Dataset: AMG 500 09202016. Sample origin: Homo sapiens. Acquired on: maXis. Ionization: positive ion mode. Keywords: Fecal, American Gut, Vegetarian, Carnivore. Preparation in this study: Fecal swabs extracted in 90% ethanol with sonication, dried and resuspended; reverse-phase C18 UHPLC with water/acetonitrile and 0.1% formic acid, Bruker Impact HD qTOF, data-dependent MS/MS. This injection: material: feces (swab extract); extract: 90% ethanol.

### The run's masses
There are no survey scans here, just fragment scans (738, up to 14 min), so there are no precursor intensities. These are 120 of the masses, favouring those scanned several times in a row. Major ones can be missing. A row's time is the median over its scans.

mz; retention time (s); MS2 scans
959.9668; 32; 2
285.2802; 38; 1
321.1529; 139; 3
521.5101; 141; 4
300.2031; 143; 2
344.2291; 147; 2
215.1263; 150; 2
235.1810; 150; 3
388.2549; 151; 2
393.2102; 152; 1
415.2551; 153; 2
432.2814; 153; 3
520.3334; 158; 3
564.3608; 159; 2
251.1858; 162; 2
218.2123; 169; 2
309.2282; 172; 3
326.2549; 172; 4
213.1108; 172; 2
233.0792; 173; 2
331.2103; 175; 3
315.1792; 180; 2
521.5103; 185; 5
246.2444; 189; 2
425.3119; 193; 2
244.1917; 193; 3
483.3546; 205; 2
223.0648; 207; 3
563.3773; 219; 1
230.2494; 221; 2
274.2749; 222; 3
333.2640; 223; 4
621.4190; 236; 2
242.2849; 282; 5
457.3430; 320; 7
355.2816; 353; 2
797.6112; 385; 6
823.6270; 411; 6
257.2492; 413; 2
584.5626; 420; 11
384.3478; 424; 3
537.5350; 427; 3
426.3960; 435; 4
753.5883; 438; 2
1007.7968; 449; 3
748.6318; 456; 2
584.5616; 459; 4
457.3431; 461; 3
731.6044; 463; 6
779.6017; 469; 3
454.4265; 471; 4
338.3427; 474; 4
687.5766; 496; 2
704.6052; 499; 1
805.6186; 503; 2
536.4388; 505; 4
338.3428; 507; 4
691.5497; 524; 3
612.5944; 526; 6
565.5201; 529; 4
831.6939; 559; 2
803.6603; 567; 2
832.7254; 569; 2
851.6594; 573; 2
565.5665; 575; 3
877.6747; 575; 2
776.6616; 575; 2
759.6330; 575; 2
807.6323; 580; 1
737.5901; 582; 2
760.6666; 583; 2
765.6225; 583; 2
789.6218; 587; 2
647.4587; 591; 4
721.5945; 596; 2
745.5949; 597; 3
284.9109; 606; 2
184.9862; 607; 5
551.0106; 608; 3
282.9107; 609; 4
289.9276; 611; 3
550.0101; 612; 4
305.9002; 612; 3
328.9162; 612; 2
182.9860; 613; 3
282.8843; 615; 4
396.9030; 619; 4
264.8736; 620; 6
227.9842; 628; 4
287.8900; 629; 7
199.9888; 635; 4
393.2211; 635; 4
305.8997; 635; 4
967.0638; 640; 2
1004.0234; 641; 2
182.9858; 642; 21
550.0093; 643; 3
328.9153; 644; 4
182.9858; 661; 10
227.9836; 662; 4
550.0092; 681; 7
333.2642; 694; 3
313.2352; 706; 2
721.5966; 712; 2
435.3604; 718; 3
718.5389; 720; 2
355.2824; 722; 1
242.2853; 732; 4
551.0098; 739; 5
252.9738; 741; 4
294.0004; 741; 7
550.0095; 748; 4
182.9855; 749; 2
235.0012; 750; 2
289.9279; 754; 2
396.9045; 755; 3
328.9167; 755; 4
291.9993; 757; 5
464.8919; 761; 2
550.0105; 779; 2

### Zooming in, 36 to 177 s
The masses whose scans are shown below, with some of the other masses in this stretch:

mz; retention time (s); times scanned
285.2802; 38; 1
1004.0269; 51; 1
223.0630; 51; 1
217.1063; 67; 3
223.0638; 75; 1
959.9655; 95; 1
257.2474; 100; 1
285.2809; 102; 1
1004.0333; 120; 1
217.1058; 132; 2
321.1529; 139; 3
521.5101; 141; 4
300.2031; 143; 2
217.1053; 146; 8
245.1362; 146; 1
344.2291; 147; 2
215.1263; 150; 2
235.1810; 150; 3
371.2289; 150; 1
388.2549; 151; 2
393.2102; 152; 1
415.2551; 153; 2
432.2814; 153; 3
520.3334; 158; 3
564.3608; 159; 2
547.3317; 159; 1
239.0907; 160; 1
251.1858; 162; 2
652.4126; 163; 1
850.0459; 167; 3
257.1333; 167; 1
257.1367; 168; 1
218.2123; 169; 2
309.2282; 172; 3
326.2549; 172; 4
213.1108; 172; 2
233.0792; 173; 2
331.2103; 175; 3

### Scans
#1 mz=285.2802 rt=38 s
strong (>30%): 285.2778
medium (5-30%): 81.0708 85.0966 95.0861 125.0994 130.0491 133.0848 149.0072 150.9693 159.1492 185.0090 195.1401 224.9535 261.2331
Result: Tentative composition C18H37O2+. This scan alone may not settle the call. Much of the strong signal is not assigned to this ion.

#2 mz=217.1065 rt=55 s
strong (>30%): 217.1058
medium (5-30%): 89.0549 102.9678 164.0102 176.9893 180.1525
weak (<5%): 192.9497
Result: Tentative composition C10H17O5+. This scan alone may not settle the call.

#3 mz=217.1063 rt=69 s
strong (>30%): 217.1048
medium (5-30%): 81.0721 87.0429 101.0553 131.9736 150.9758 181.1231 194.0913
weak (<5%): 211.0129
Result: Tentative composition C9H14N4NaO+. This scan alone may not settle the call.

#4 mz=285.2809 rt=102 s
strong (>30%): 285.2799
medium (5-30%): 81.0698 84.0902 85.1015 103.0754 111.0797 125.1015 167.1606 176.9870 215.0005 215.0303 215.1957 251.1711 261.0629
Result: Tentative composition C18H37O2+. This scan alone may not settle the call.

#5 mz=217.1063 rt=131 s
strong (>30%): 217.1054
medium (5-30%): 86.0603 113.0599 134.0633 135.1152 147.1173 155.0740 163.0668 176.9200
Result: Tentative composition C10H17O5+. This scan alone may not settle the call.

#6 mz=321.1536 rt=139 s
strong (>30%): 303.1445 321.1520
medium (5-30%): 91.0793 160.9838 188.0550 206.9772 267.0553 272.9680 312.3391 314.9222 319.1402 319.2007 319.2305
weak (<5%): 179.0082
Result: Ranked ion formulas (unconfirmed): C14H25O8+ 0.38. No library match.

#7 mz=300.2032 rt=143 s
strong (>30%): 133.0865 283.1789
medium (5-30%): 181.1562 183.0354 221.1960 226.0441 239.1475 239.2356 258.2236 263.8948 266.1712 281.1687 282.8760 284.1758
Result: Tentative composition C12H30NO7+. This scan alone may not settle the call.

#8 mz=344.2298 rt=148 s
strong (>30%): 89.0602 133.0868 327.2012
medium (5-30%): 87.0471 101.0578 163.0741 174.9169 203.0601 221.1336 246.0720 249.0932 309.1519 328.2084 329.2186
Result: [M+NH4]+ of C14H30O8, probably heptaethylene glycol, OCCOCCOCCOCCOCCOCCOCCO. (p = 0.85). Class: Organooxygen compounds. This scan alone may not settle the call.
Ranked candidates for C14H30O8 [M+NH4]+:
  heptaethylene glycol, OCCOCCOCCOCCOCCOCCOCCO, p=0.85
  none of these, p=0.15
Peak formulas, by exact mass:
  89.0602: C4H9O2+ (piece *CCOCCO)
  133.0868: C6H13O3+ (piece *CCOCCOCCO)
  163.0741: C10H11O2+
  327.2012: C14H31O8+ loss of NH3

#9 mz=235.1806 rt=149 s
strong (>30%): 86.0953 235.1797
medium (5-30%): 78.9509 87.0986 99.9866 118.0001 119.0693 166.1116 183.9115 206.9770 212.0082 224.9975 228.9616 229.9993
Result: C14H23N2O+; most likely C14H22N2O as [M+H]+. No structure assigned. (p = 0.90).
Peak formulas, by exact mass:
  86.0953: C5H12N+
  235.1797: C14H23N2O+ precursor

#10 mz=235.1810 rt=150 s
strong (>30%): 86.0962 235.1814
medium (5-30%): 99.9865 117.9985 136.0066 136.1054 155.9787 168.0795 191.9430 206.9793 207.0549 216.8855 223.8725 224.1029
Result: Tentative composition C14H23N2O+. (p = 0.67). Class: Benzene and substituted derivatives.
Peak formulas, by exact mass:
  86.0962: C5H12N+
  235.1814: C14H23N2O+ precursor

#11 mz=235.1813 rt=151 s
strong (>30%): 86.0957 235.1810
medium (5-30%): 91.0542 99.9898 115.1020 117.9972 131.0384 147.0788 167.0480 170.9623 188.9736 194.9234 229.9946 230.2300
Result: Tentative composition C14H23N2O+.

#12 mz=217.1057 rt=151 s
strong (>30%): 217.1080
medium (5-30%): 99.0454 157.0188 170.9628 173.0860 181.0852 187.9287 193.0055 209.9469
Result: Tentative composition C10H17O5+. This scan alone may not settle the call.

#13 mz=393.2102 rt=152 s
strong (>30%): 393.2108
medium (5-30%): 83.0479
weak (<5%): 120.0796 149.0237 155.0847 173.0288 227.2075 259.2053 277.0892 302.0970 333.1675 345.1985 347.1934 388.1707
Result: No confident formula. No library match.

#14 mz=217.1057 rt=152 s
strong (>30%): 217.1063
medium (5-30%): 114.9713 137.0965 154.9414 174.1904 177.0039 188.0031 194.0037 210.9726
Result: Tentative composition C10H17O5+. This scan alone may not settle the call.

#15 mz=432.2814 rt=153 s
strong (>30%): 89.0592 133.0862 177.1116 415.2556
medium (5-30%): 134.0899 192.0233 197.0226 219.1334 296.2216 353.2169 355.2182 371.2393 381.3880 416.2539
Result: [M+NH4]+ of C18H38O10, probably Nonaethylene glycol, OCCOCCOCCOCCOCCOCCOCCOCCOCCO. (p = 0.81). Class: Organooxygen compounds.
Ranked candidates for C18H38O10 [M+NH4]+:
  Nonaethylene glycol, OCCOCCOCCOCCOCCOCCOCCOCCOCCO, p=0.81
  none of these, p=0.19
Peak formulas, by exact mass:
  89.0592: C4H9O2+ (piece *CCOCCO)
  133.0862: C6H13O3+ (piece *CCOCCOCCO)
  177.1116: C8H17O4+ (piece *CCOCCOCCOCCO)
  296.2216: C17H30NO3+
  353.2169: C16H33O8+ (piece *CCOCCOCCOCCOCCOCCOCCOCCO)
  415.2556: C18H39O10+ loss of NH3

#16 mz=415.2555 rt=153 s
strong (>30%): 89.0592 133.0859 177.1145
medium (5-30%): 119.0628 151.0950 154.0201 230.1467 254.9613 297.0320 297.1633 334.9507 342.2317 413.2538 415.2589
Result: Comes out with scan 15, and the two masses fit one molecule, C18H38O10, as [M+NH4]+ there and [M+H]+ here. Tentatively Nonaethylene glycol, OCCOCCOCCOCCOCCOCCOCCOCCOCCO (C18H38O10, [M+H]+).

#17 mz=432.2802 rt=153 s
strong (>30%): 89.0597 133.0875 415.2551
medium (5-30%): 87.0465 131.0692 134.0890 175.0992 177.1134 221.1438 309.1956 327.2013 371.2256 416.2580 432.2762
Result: Composition C18H42NO10+; not identified further. (p = 1.00). Class: Organooxygen compounds.
Peak formulas, by exact mass:
  89.0597: C4H9O2+
  131.0692: C6H11O3+
  177.1134: C11H15NO+•
  327.2013: C14H31O8+
  371.2256: C16H35O9+ loss of C2H7NO
  415.2551: C18H39O10+ loss of NH3
  432.2762: C18H42NO10+ precursor

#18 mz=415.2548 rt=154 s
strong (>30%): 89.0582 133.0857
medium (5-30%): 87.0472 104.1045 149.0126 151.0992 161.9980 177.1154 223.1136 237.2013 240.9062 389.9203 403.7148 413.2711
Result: Appears at about the same time as scan 15, and together they fit one molecule, C18H38O10, as [M+NH4]+ there and [M+H]+ here. [M+H]+ of C18H38O10, probably Nonaethylene glycol, OCCOCCOCCOCCOCCOCCOCCOCCOCCO. Much of the strong signal is not assigned to this ion.

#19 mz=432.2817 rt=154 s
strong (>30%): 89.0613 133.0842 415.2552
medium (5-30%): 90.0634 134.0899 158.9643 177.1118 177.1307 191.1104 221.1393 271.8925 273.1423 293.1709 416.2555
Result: Tentative composition C18H42NO10+. This spectrum alone may not be enough to confirm it. Much of the strong signal is not assigned to this ion.

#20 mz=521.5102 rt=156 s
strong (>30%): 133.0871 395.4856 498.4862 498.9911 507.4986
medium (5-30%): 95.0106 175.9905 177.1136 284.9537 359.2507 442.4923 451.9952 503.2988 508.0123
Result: No confident formula. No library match.

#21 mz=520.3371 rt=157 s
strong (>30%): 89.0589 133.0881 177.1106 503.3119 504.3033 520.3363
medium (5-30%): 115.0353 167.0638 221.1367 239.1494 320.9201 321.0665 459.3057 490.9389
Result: Losses from the precursor: NH3 to 503.3119. Ranked ion formulas (unconfirmed): C28H46N3O6+ 0.67. Assuming C28H46N3O6+: fragment formulas: 504.3033 C27H42N3O6+, 503.3119 C28H43N2O6+, 239.1494 C10H23O6+. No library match.

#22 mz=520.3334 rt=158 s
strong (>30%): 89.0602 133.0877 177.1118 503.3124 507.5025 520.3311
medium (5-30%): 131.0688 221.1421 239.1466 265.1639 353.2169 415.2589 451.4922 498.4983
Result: Composition C22H50NO12+; not identified further.

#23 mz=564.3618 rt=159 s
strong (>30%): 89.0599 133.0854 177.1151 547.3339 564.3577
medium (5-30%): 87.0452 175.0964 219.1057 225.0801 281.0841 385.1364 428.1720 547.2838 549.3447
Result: Tentative composition C24H54NO13+. (p = 0.74). Class: Organooxygen compounds.
Peak formulas, by exact mass:
  89.0599: C4H9O2+
  133.0854: C6H13O3+
  175.0964: C8H15O4+
  177.1151: C11H15NO+•
  547.3339: C24H51O13+ loss of NH3
  564.3577: C24H54NO13+ precursor

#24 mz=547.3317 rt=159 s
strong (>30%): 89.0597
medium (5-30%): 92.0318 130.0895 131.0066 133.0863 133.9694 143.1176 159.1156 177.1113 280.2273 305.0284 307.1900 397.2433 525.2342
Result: [M+H]+ of C24H50O13, probably dodecaethylene glycol, OCCOCCOCCOCCOCCOCCOCCOCCOCCOCCOCCOCCO. Much of the strong signal is not assigned to this ion.

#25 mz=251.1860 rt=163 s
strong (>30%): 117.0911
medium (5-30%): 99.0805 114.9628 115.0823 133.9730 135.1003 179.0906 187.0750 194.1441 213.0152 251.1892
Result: Tentatively 2,2'-(Oxydimethanediyl)bis(2-ethylpropane-1,3-diol), CCC(CO)(CO)COCC(CC)(CO)CO (C12H26O5, [M+H]+). (p = 0.51).
Ranked candidates for C12H26O5 [M+H]+:
  2,2'-(Oxydimethanediyl)bis(2-ethylpropane-1,3-diol), CCC(CO)(CO)COCC(CC)(CO)CO, p=0.51
  none of these, p=0.49
Peak formulas, by exact mass:
  99.0805: C6H11O+
  117.0911: C6H13O2+
  135.1003: C6H15O3+
  179.0906: C7H15O5+ loss of C5H12

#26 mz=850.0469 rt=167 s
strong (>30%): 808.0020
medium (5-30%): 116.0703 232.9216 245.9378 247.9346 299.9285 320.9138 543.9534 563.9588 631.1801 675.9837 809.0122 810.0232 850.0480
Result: Losses from the precursor: C3H6 to 808.0020. No confident formula. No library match.

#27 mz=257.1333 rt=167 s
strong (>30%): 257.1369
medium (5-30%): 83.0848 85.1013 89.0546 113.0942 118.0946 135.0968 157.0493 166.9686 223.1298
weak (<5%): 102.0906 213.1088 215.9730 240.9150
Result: No confident formula. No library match.

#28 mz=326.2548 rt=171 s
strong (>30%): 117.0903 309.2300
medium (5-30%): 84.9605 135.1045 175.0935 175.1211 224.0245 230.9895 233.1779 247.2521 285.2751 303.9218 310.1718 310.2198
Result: No confident formula. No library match.

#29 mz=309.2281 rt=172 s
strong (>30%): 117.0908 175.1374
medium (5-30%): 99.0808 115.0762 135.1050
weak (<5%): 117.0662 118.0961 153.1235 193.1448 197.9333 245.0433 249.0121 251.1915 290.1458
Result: No confident formula. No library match.

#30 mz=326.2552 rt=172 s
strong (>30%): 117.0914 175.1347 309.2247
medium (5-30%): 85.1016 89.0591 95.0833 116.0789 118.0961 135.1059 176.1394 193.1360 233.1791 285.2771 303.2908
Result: No confident formula. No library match.

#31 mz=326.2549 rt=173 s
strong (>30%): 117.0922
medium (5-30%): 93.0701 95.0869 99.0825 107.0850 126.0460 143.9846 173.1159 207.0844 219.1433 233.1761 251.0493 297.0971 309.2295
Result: Losses from the precursor: NH3 to 309.2295. No confident formula. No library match.

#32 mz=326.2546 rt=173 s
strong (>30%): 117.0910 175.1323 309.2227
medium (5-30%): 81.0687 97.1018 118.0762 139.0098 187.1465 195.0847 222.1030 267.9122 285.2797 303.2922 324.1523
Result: No confident formula. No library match.

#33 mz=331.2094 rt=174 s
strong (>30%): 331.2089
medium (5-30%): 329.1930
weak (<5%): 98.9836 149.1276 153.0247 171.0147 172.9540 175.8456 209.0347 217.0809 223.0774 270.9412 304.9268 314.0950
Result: No confident formula. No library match.

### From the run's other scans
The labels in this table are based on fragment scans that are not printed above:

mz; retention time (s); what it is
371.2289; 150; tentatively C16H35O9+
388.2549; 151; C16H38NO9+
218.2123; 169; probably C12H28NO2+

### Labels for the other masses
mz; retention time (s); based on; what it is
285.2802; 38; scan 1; tentatively C18H37O2+ (the spectrum may be mixed)
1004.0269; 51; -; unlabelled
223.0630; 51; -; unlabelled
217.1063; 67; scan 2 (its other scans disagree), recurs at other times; tentatively C10H17O5+ (perhaps background, or a peak's tail)
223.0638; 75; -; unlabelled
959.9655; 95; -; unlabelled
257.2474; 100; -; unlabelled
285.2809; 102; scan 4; tentatively C18H37O2+
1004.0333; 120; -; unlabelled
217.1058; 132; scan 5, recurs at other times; tentatively C10H17O5+ (perhaps background, or a peak's tail)
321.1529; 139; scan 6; unlabelled
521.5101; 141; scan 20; unlabelled
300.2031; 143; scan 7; tentatively C12H30NO7+
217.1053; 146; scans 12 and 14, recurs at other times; tentatively C10H17O5+ (perhaps background, or a peak's tail)
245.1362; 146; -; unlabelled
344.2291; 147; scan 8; likely heptaethylene glycol, C14H30O8 [M+NH4]+, usually a lab contaminant
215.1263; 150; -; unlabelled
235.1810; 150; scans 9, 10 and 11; probably C14H22N2O [M+H]+
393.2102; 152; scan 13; unlabelled
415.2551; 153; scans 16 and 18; likely Nonaethylene glycol, C18H38O10 [M+H]+ (the spectrum may be mixed), usually a lab contaminant
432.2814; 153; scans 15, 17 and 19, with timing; probably [M+NH4]+ of the molecule that gives 415.2551 (likely Nonaethylene glycol), usually a lab contaminant
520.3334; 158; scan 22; probably C22H50NO12+
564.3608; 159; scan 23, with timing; probably [M+NH4]+ of the molecule that gives 547.3317 (likely dodecaethylene glycol), usually a lab contaminant
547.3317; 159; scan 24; likely dodecaethylene glycol, C24H50O13 [M+H]+ (the spectrum may be mixed), usually a lab contaminant
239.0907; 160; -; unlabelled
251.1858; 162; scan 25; tentatively 2,2'-(Oxydimethanediyl)bis(2-ethylpropane-1,3-diol), C12H26O5 [M+H]+, usually a lab contaminant
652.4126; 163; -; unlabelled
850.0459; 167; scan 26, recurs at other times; unlabelled (perhaps background, or a peak's tail)
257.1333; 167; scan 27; unlabelled
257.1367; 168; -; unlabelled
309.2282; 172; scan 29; unlabelled
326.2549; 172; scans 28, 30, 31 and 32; unlabelled
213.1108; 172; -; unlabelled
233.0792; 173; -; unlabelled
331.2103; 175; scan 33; unlabelled

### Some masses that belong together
- At 153 s, 2 masses probably come from one molecule, likely Nonaethylene glycol (C18H38O10), usually a lab contaminant: 415.2551 [M+H]+ and 432.2814 [M+NH4]+.
- At 159 s, 2 masses probably come from one molecule, likely dodecaethylene glycol (C24H50O13), usually a lab contaminant: 547.3317 [M+H]+ and 564.3608 [M+NH4]+.